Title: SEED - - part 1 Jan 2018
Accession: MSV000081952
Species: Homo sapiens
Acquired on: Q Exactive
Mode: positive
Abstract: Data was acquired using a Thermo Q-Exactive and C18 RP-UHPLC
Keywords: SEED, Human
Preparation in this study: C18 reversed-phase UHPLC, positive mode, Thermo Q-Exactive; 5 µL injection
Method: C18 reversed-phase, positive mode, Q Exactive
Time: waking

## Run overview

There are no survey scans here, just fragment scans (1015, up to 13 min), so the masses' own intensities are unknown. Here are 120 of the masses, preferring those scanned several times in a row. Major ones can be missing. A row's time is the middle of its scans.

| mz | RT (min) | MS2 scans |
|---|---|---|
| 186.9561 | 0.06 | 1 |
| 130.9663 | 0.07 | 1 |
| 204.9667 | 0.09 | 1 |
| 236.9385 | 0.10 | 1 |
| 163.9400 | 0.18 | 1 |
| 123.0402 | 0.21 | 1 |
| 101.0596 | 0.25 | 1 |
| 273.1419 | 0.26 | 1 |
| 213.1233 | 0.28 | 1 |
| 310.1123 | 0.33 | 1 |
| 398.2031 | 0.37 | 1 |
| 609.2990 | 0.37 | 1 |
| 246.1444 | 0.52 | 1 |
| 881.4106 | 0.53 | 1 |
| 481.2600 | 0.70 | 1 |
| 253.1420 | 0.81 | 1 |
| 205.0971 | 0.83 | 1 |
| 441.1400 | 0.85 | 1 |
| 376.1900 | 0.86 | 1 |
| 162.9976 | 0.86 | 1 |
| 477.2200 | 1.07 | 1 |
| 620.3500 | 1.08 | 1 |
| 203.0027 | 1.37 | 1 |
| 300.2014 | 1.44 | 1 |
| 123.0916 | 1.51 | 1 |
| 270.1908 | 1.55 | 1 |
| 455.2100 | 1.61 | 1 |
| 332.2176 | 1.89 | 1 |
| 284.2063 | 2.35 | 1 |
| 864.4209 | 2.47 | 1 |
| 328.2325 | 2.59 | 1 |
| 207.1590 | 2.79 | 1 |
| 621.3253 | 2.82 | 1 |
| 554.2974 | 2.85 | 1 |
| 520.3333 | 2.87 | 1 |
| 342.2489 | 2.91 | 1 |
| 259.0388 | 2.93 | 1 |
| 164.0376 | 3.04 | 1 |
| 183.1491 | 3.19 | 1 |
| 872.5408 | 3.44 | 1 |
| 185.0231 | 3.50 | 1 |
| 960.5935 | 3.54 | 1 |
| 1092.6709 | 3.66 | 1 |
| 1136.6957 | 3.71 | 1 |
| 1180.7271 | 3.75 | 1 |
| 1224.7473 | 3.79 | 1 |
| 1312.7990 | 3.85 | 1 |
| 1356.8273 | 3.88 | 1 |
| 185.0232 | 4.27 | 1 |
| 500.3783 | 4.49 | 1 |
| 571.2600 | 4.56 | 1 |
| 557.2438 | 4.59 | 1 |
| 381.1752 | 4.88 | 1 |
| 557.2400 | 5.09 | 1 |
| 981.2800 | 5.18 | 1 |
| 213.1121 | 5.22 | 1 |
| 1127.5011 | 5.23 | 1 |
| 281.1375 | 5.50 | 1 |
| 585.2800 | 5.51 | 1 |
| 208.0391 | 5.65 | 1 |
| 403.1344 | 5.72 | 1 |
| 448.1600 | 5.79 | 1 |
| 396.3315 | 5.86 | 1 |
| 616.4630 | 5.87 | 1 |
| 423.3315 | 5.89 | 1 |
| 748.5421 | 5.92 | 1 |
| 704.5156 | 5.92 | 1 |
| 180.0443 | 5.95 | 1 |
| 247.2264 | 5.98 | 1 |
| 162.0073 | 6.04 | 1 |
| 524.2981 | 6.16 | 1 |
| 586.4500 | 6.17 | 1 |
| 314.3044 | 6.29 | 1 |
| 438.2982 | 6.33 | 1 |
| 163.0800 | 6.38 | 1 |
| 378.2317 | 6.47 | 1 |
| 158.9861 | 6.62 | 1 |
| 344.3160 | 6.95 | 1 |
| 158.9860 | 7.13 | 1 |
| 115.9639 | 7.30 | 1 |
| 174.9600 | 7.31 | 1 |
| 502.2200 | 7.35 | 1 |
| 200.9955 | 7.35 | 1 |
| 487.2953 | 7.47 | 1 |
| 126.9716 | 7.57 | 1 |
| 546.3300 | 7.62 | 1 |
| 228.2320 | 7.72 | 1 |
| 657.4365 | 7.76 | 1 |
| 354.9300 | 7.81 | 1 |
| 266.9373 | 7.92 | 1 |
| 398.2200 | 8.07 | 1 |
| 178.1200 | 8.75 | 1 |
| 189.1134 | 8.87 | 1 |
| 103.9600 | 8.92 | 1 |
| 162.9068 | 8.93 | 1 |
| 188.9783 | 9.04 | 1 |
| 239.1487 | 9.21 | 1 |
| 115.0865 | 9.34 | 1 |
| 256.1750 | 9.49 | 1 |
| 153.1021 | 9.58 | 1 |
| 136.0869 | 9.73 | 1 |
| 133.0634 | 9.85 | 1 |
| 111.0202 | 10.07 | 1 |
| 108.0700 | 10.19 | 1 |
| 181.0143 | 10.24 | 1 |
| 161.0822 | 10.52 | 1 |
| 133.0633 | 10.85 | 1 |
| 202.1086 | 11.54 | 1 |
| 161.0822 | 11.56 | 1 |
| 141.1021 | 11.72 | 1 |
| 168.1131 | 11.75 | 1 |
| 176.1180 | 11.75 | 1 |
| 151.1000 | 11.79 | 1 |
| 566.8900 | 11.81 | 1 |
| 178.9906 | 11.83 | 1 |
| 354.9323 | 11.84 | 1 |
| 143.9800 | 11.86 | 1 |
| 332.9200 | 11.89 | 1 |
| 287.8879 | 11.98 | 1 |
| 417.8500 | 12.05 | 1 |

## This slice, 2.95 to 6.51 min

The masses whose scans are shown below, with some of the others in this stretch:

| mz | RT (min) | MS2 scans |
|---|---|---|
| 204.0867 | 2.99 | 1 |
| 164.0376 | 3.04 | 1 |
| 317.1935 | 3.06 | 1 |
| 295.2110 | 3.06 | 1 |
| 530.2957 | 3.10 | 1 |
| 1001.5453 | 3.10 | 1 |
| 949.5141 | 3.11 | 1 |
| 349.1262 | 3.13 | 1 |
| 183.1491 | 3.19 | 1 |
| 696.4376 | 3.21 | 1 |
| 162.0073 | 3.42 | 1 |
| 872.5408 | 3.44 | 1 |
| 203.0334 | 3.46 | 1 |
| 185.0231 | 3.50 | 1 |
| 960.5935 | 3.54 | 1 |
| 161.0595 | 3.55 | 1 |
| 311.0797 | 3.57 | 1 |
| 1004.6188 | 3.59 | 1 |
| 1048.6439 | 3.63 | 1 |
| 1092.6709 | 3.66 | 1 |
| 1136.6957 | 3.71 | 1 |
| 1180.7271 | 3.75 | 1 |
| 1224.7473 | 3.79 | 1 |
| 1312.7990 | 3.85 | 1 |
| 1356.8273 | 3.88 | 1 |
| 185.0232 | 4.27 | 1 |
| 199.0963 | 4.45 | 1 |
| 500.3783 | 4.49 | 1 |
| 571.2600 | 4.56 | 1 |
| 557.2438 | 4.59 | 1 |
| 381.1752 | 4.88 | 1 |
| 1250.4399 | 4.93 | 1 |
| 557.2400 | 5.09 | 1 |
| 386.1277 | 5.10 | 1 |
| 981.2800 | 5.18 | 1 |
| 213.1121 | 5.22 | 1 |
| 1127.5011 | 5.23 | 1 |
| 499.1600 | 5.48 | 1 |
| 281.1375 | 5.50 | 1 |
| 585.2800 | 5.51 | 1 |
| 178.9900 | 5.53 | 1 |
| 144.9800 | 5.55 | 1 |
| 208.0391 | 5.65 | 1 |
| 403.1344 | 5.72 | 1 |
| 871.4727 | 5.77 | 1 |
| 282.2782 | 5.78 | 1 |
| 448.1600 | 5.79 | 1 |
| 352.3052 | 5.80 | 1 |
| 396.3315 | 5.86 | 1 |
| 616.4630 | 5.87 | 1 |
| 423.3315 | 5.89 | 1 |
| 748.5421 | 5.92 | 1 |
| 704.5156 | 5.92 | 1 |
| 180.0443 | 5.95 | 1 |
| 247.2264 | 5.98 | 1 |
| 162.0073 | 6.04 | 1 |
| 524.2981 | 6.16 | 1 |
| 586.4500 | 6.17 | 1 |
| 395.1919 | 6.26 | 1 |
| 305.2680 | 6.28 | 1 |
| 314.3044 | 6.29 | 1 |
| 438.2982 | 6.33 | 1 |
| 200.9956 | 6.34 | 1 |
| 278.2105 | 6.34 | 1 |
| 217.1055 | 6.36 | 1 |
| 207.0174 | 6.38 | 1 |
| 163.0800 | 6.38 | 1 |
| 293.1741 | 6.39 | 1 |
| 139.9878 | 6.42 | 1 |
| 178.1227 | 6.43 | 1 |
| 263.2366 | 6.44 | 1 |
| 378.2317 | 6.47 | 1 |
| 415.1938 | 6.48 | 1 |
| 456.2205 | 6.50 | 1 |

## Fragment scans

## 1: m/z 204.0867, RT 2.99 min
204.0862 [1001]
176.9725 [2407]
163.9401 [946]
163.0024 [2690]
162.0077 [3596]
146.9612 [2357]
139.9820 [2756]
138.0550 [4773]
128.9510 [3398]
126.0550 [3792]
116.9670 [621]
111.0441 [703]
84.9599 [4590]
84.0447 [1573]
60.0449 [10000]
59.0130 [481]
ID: Best ion formula, uncertain: C8H14NO5+. The call may need more than this one scan. Much of the strong signal is not assigned to this ion.

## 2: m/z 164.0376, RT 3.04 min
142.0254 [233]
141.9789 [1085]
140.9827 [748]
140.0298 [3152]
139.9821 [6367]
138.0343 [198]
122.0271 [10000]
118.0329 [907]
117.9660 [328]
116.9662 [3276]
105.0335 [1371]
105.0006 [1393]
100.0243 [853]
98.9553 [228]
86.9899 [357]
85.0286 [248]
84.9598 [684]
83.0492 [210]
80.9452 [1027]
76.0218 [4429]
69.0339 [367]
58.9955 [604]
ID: Likely formula C5H9NO3S ([M+H]+, ion C5H10NO3S+).

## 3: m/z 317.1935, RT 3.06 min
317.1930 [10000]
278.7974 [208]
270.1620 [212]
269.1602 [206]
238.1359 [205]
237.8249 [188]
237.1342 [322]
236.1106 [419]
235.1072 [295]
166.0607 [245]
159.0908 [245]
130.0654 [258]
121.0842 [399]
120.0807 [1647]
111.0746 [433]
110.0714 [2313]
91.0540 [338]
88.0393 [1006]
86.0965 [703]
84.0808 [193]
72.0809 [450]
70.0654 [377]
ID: Small ions: 120.0807 C8H10N+, 110.0714 C5H8N3+, 91.0540 C7H7+, 88.0393 C3H6NO2+, 86.0965 C5H12N+, 84.0808 C5H10N+, 72.0809 C4H10N+, 70.0654 C4H8N+. Often a marker: 120.0807 (phenylalanine immonium), 110.0714 (histidine immonium), 86.0965 (leucine or isoleucine immonium); isomers are possible.

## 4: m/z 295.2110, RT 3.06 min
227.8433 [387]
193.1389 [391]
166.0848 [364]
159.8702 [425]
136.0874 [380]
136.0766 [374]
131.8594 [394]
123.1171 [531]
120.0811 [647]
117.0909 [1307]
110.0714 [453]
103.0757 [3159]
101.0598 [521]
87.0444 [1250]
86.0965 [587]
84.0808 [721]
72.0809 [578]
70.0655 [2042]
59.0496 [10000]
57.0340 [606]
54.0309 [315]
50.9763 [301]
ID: Small ions: 123.1171 C9H15+, 117.0909 C6H13O2+, 103.0757 C5H11O2+, 87.0444 C4H7O2+, 86.0965 C5H12N+, 84.0808 C5H10N+, 72.0809 C4H10N+, 70.0655 C4H8N+, 59.0496 C3H7O+, 57.0340 C3H5O+. Often a marker: 70.0655 (proline immonium); isomers are possible.

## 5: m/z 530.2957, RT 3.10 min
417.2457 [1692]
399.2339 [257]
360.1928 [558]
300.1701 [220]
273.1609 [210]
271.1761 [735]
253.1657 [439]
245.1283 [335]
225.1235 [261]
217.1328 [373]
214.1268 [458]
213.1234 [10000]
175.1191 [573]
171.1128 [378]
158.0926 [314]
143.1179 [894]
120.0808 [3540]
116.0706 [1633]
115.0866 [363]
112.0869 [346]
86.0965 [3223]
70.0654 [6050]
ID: Small ions: 143.1179 C7H15N2O+, 120.0808 C8H10N+, 116.0706 C5H10NO2+, 86.0965 C5H12N+, 70.0654 C4H8N+. Often a marker: 120.0808 (phenylalanine immonium), 86.0965 (leucine or isoleucine immonium), 70.0654 (proline immonium); isomers are possible.

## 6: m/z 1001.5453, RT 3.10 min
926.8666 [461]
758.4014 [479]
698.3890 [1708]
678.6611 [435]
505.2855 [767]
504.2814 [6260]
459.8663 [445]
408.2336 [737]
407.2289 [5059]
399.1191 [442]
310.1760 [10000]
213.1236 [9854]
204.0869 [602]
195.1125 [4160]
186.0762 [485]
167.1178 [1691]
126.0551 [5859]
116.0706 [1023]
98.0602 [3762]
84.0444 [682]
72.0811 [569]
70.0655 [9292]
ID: Small ions: 167.1178 C9H15N2O+, 126.0551 C6H8NO2+, 116.0706 C5H10NO2+, 98.0602 C5H8NO+, 84.0444 C4H6NO+, 72.0811 C4H10N+, 70.0655 C4H8N+. Often a marker: 70.0655 (proline immonium); isomers are possible.

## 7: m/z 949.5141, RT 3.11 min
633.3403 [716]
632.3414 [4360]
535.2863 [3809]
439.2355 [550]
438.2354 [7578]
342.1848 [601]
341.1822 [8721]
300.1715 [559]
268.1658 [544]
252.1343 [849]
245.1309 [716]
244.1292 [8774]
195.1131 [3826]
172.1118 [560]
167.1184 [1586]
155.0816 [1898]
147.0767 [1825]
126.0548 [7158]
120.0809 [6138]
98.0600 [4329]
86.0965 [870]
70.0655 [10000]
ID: Best ion formula, uncertain: C47H69N10O11+.
Assigned peaks: 70.0655: C4H8N+ | 86.0965: C5H12N+ | 98.0600: C5H8NO+ | 120.0809: C8H10N+ | 126.0548: C6H8NO2+ | 147.0767: C5H11N2O3+ | 155.0816: C7H11N2O2+ | 167.1184: C9H15N2O+ | 172.1118: C12H14N+ | 195.1131: C10H15N2O2+ | 244.1292: C10H18N3O4+ | 252.1343: C12H18N3O3+ | 268.1658: C13H22N3O3+ | 300.1715: C17H22N3O2+

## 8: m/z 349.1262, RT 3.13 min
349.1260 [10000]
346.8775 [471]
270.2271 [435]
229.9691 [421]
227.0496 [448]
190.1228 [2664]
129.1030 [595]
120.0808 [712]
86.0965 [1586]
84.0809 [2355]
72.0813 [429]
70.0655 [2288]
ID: Small ions: 120.0808 C8H10N+, 86.0965 C5H12N+, 84.0809 C5H10N+, 72.0813 C4H10N+, 70.0655 C4H8N+. Often a marker: 120.0808 (phenylalanine immonium), 86.0965 (leucine or isoleucine immonium), 84.0809 (lysine or pipecolate immonium); isomers are possible.

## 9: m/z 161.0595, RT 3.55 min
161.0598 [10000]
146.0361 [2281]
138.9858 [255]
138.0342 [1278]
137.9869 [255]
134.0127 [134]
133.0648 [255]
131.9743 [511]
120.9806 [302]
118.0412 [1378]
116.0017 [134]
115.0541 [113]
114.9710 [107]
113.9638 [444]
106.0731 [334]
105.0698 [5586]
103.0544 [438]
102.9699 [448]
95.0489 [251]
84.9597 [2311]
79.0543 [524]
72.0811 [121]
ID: Best ion formula, uncertain: C10H9O2+. The call may need more than this one scan.
Chance of each structure for C10H10O3 [M+H-H2O]+: 2-Methoxycinnamic acid, COc1ccccc1C=CC(=O)O 47% | Coniferyl aldehyde, COc1cc(C=CC=O)ccc1O 6% | not listed 47%
Assigned peaks: 79.0543: C6H7+ loss of C4H2O2 | 95.0489: C6H7O+ loss of C4H2O | 103.0544: C8H7+ loss of C2H2O2 | 105.0698: C8H9+ loss of C2O2 | 118.0412: C8H6O+• | 133.0648: C9H9O+ loss of CO | 146.0361: C9H6O2+• | 161.0598: C10H9O2+ precursor

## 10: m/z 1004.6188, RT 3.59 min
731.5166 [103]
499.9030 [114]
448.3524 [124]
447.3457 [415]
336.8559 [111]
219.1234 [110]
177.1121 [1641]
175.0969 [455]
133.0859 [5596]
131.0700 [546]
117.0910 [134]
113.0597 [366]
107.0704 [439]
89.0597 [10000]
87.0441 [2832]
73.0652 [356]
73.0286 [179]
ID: [M+NH4]+ of C44H90O23, probably OCCOCCOCCOCCOCCOCCOCCOCCOCCOCCOCCOCCOCCOCCOCCOCCOCCOCCOCCOCCOCCOCCO.
Chance of each structure for C44H90O23 [M+NH4]+: OCCOCCOCCOCCOCCOCCOCCOCCOCCOCCOCCOCCOCCOCCOCCOCCOCCOCCOCCOCCOCCOCCO 75% | not listed 25%
Assigned peaks: 87.0441: C4H7O2+ | 89.0597: C4H9O2+ | 107.0704: C4H11O3+ | 131.0700: C6H11O3+ | 133.0859: C6H13O3+ | 175.0969: C8H15O4+ | 177.1121: C8H17O4+ | 447.3457: C28H47O4+

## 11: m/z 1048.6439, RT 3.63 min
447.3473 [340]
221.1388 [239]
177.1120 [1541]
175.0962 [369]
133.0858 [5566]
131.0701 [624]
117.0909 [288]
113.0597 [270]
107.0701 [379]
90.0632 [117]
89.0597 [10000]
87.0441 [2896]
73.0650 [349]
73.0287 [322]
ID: [M+NH4]+ of C46H94O24; best candidate, uncertain: OCCOCCOCCOCCOCCOCCOCCOCCOCCOCCOCCOCCOCCOCCOCCOCCOCCOCCOCCOCCOCCOCCOCCO.
Chance of each structure for C46H94O24 [M+NH4]+: OCCOCCOCCOCCOCCOCCOCCOCCOCCOCCOCCOCCOCCOCCOCCOCCOCCOCCOCCOCCOCCOCCOCCO 67% | not listed 33%
Assigned peaks: 87.0441: C4H7O2+ | 89.0597: C4H9O2+ | 131.0701: C6H11O3+ | 133.0858: C6H13O3+ | 177.1120: C8H17O4+

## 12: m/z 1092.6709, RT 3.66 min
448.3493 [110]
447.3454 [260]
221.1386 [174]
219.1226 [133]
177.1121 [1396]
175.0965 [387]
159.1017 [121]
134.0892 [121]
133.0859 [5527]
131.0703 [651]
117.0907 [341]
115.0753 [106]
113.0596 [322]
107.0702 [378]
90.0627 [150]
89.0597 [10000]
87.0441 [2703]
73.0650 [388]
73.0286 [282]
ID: [M+NH4]+ of C48H98O25, probably OCCOCCOCCOCCOCCOCCOCCOCCOCCOCCOCCOCCOCCOCCOCCOCCOCCOCCOCCOCCOCCOCCOCCOCCO.
Chance of each structure for C48H98O25 [M+NH4]+: OCCOCCOCCOCCOCCOCCOCCOCCOCCOCCOCCOCCOCCOCCOCCOCCOCCOCCOCCOCCOCCOCCOCCOCCO 71% | not listed 29%
Assigned peaks: 87.0441: C4H7O2+ | 89.0597: C4H9O2+ | 131.0703: C6H11O3+ | 133.0859: C6H13O3+ | 177.1121: C8H17O4+

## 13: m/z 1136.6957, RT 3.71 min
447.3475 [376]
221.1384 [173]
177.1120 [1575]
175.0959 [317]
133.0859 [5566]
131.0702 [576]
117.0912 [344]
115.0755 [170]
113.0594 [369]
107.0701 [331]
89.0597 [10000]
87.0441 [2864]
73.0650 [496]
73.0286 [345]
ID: [M+NH4]+ of C50H102O26; best candidate, uncertain: OCCOCCOCCOCCOCCOCCOCCOCCOCCOCCOCCOCCOCCOCCOCCOCCOCCOCCOCCOCCOCCOCCOCCOCCOCCO.
Chance of each structure for C50H102O26 [M+NH4]+: OCCOCCOCCOCCOCCOCCOCCOCCOCCOCCOCCOCCOCCOCCOCCOCCOCCOCCOCCOCCOCCOCCOCCOCCOCCO 67% | not listed 33%
Assigned peaks: 73.0650: C4H9O+ | 87.0441: C4H7O2+ | 89.0597: C4H9O2+ | 131.0702: C6H11O3+ | 133.0859: C6H13O3+ | 177.1120: C8H17O4+

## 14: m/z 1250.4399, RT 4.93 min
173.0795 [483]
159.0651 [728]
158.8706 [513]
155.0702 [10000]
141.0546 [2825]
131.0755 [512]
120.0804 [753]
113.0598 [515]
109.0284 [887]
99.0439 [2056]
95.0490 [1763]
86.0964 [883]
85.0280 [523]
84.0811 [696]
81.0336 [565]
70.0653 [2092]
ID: Small ions: 159.0651 C7H11O4+, 155.0702 C8H11O3+, 141.0546 C7H9O3+, 120.0804 C8H10N+, 113.0598 C6H9O2+, 109.0284 C6H5O2+, 99.0439 C5H7O2+, 95.0490 C6H7O+, 86.0964 C5H12N+, 85.0280 C4H5O2+, 84.0811 C5H10N+, 81.0336 C5H5O+, 70.0653 C4H8N+. Often a marker: 70.0653 (proline immonium); isomers are possible.

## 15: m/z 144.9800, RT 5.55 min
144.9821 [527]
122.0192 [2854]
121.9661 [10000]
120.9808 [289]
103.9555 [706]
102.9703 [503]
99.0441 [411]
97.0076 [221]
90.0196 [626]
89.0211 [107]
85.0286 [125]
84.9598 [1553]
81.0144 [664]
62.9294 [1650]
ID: Likely inorganic or metal-containing ion.

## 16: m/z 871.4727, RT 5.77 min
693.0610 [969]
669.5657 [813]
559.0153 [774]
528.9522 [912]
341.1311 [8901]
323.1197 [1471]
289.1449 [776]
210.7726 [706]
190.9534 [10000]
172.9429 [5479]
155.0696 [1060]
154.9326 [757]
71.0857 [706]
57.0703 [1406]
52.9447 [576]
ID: Small ions: 71.0857 C5H11+, 57.0703 C4H9+.

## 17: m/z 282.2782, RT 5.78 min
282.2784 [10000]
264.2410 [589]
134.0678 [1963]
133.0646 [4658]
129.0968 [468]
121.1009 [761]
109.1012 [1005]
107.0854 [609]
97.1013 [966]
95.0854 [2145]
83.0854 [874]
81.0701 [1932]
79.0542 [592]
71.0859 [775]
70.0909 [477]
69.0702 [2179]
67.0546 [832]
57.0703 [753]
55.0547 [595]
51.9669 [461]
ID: Best ion formula, uncertain: C18H36NO+.
Assigned peaks: 55.0547: C4H7+ | 57.0703: C4H9+ | 67.0546: C5H7+ | 69.0702: C5H9+ | 71.0859: C5H11+ | 79.0542: C6H7+ | 81.0701: C6H9+ | 83.0854: C6H11+ loss of C12H25NO | 95.0854: C7H11+ loss of C11H25NO | 97.1013: C7H13+ loss of C11H23NO | 107.0854: C8H11+ | 109.1012: C8H13+ loss of C10H23NO | 121.1009: C9H13+ | 282.2784: C18H36NO+ precursor

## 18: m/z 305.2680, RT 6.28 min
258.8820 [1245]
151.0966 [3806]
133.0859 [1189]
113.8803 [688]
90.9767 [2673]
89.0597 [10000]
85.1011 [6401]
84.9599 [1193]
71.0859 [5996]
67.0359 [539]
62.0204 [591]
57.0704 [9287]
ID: [M+H]+ of C17H36O4; a weak lead is 2-[2-(2-undecoxyethoxy)ethoxy]ethanol, CCCCCCCCCCCOCCOCCOCCO or something close to it.
Assigned peaks: 57.0704: C4H9+ | 71.0859: C5H11+ | 85.1011: C6H13+ | 151.0966: C6H15O4+ loss of C11H22

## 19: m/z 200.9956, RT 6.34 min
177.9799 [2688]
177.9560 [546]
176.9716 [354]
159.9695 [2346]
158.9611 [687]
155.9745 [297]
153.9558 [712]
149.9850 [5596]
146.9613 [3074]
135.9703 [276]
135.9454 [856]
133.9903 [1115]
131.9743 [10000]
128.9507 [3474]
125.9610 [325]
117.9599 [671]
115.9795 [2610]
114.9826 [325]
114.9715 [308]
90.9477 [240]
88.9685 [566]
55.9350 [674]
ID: Likely inorganic or metal-containing ion.

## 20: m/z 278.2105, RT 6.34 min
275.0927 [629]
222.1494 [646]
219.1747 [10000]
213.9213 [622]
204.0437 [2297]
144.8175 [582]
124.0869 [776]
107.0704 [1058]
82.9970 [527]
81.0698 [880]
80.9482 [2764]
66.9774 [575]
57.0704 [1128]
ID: Best ion formula, uncertain: C17H28NO2+.
Assigned peaks: 57.0704: C4H9+ | 81.0698: C6H9+ loss of C11H19NO2 | 219.1747: C15H23O+ loss of C2H5NO | 222.1494: C13H20NO2+ loss of C4H8

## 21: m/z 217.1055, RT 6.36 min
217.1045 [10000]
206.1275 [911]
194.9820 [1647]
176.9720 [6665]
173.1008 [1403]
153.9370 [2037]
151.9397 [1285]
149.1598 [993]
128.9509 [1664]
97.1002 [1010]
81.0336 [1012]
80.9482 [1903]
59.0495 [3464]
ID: Likely inorganic or metal-containing ion. This scan alone may not settle the call.

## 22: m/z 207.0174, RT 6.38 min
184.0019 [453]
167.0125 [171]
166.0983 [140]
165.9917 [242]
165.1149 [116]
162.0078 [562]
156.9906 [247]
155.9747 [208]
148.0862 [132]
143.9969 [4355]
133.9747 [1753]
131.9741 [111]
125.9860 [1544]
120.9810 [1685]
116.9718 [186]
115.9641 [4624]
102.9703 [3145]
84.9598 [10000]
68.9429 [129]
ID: Likely inorganic or metal-containing ion.

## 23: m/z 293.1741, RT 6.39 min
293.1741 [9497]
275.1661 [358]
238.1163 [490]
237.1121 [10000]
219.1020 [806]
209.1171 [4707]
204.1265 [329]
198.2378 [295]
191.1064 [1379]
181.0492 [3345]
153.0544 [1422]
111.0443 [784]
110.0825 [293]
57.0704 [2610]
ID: Likely formula C17H24O4 ([M+H]+, ion C17H25O4+). This scan alone may not settle the call.
Assigned peaks: 57.0704: C4H9+ | 111.0443: C6H7O2+ loss of C11H18O2 | 153.0544: C8H9O3+ loss of C9H16O | 181.0492: C9H9O4+ loss of C8H16 | 191.1064: C12H15O2+ loss of C5H10O2 | 209.1171: C12H17O3+ loss of C5H8O | 219.1020: C13H15O3+ loss of C4H10O | 237.1121: C13H17O4+ loss of C4H8 | 293.1741: C17H25O4+ precursor

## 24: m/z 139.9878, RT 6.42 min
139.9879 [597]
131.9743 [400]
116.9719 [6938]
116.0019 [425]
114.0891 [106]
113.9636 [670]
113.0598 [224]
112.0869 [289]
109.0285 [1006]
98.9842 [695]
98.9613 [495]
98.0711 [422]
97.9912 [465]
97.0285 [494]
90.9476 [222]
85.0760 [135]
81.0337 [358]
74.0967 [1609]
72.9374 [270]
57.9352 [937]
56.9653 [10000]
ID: Likely inorganic or metal-containing ion. This scan alone may not settle the call.

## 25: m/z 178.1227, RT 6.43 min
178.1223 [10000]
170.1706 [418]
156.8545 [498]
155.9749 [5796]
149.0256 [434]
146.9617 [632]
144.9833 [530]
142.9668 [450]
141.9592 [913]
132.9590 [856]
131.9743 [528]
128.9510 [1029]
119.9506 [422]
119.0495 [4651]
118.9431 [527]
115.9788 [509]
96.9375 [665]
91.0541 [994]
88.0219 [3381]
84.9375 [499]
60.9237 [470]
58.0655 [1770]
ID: The ion is C11H16NO+. This scan alone may not settle the call.

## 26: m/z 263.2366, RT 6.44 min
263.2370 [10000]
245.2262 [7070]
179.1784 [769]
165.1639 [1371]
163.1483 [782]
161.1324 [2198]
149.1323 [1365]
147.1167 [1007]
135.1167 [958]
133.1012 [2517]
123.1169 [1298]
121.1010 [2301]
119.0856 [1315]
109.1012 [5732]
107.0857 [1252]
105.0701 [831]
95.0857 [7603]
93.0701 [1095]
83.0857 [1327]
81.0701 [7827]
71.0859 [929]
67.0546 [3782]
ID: The ion is C18H31O+.
Assigned peaks: 67.0546: C5H7+ loss of C13H24O | 71.0859: C5H11+ loss of C13H20O | 81.0701: C6H9+ loss of C12H22O | 83.0857: C6H11+ loss of C12H20O | 93.0701: C7H9+ loss of C11H22O | 95.0857: C7H11+ loss of C11H20O | 105.0701: C8H9+ loss of C10H22O | 107.0857: C8H11+ loss of C10H20O | 109.1012: C8H13+ loss of C10H18O | 119.0856: C9H11+ loss of C9H20O | 121.1010: C9H13+ loss of C9H18O | 123.1169: C9H15+ loss of C9H16O | 133.1012: C10H13+ loss of C8H18O | 135.1167: C10H15+ loss of C8H16O | 147.1167: C11H15+ loss of C7H16O | 149.1323: C11H17+ loss of C7H14O | 161.1324: C12H17+ loss of C6H14O | 163.1483: C12H19+ loss of C6H12O | 165.1639: C12H21+ loss of C6H10O | 245.2262: C18H29+ loss of H2O | 263.2370: C18H31O+ precursor

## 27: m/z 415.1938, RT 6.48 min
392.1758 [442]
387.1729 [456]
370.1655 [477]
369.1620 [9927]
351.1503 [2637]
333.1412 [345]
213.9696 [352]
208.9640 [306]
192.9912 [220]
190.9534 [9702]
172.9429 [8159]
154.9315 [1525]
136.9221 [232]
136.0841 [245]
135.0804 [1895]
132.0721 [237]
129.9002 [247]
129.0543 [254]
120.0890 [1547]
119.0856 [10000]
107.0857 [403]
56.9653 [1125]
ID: Small ions: 135.0804 C9H11O+, 119.0856 C9H11+.

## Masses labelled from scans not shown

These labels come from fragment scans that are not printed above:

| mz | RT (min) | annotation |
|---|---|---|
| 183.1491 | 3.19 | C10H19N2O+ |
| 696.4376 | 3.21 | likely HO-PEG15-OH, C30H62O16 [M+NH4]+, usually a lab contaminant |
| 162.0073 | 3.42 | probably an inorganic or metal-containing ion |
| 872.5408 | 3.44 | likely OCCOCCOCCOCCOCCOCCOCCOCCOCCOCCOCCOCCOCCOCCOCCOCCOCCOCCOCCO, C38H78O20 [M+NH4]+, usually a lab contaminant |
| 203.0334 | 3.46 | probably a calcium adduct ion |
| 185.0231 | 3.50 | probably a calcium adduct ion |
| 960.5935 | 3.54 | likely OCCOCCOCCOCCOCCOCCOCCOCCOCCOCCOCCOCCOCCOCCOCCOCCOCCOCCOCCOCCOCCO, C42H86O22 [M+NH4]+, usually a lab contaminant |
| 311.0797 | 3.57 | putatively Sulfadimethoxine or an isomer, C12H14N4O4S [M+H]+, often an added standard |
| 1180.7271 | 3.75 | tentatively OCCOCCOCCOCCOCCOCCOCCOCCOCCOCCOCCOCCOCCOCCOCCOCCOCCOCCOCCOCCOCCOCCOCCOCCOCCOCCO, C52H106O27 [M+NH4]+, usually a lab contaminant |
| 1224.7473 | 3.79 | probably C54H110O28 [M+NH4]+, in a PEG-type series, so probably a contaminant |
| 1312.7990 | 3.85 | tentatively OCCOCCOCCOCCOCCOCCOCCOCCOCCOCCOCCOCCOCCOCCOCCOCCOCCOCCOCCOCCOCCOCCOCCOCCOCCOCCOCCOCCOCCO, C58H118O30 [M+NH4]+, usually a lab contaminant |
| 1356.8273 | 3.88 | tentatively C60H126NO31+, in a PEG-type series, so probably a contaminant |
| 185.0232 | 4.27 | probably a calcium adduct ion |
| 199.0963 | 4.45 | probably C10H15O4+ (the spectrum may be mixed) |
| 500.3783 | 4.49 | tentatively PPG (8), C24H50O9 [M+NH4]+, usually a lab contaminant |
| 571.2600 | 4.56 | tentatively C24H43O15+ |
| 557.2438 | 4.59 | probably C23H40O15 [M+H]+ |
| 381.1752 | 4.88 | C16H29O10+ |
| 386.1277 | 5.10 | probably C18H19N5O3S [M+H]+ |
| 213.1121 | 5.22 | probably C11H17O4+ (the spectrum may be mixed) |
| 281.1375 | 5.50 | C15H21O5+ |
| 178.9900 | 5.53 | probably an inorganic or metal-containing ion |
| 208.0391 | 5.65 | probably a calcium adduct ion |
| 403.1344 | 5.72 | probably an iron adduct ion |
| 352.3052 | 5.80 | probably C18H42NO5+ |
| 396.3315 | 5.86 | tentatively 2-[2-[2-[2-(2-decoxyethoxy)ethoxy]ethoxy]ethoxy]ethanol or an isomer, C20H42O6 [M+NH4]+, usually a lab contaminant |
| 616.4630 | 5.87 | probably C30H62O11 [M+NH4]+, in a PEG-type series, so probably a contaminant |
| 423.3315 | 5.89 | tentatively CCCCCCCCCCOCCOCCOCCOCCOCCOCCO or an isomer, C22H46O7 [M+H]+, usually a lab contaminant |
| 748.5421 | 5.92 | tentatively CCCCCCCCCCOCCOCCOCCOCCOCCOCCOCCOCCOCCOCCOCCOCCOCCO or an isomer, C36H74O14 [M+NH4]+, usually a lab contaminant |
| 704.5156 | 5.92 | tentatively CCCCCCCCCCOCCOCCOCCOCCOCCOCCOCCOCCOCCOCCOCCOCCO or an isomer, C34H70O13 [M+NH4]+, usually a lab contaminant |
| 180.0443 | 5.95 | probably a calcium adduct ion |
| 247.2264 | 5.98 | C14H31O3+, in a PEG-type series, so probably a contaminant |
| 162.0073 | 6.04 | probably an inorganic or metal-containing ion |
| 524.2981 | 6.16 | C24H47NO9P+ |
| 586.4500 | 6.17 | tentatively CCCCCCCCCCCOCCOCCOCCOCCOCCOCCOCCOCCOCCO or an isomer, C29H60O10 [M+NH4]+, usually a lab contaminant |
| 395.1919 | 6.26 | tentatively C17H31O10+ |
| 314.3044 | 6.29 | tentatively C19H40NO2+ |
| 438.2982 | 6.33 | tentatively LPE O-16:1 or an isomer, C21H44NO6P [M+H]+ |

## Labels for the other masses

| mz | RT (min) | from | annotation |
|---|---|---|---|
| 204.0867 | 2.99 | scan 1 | tentatively C8H14NO5+ (the spectrum may be mixed) |
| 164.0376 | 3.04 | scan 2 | probably C5H9NO3S [M+H]+ |
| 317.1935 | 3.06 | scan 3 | unlabelled |
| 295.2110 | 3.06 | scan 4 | unlabelled |
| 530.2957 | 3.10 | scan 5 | unlabelled |
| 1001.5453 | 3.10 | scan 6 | unlabelled |
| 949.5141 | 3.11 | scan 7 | tentatively C47H69N10O11+ |
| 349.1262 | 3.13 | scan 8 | unlabelled |
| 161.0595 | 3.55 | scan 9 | tentatively C10H9O2+ |
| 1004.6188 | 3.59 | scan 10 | likely OCCOCCOCCOCCOCCOCCOCCOCCOCCOCCOCCOCCOCCOCCOCCOCCOCCOCCOCCOCCOCCOCCO, C44H90O23 [M+NH4]+, usually a lab contaminant |
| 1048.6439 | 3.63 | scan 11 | tentatively OCCOCCOCCOCCOCCOCCOCCOCCOCCOCCOCCOCCOCCOCCOCCOCCOCCOCCOCCOCCOCCOCCOCCO, C46H94O24 [M+NH4]+, usually a lab contaminant |
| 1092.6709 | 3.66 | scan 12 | likely OCCOCCOCCOCCOCCOCCOCCOCCOCCOCCOCCOCCOCCOCCOCCOCCOCCOCCOCCOCCOCCOCCOCCOCCO, C48H98O25 [M+NH4]+, usually a lab contaminant |
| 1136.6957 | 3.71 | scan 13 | tentatively OCCOCCOCCOCCOCCOCCOCCOCCOCCOCCOCCOCCOCCOCCOCCOCCOCCOCCOCCOCCOCCOCCOCCOCCOCCO, C50H102O26 [M+NH4]+, usually a lab contaminant |
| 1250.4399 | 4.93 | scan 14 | unlabelled |
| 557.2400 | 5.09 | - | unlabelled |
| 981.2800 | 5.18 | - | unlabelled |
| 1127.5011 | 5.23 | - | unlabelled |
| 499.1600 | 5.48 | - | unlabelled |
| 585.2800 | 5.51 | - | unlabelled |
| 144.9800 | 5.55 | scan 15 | probably an inorganic or metal-containing ion |
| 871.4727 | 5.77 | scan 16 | unlabelled |
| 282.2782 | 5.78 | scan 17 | tentatively C18H36NO+ |
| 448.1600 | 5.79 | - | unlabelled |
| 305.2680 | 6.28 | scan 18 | tentatively 2-[2-(2-undecoxyethoxy)ethoxy]ethanol or an isomer, C17H36O4 [M+H]+, usually a lab contaminant |
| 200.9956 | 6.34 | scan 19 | probably an inorganic or metal-containing ion |
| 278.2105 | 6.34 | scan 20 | tentatively C17H28NO2+ |
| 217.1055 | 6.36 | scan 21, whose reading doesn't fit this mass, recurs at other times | unlabelled (perhaps background, or a peak's tail) |
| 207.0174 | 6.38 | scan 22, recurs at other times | probably an inorganic or metal-containing ion (perhaps background, or a peak's tail) |
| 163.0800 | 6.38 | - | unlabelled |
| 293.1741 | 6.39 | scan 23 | probably C17H24O4 [M+H]+ |
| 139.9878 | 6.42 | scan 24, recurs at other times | probably an inorganic or metal-containing ion (perhaps background, or a peak's tail) |
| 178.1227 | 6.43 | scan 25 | probably C11H16NO+ |
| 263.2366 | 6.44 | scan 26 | C18H31O+ |
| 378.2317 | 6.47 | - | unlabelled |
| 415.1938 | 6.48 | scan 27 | unlabelled |
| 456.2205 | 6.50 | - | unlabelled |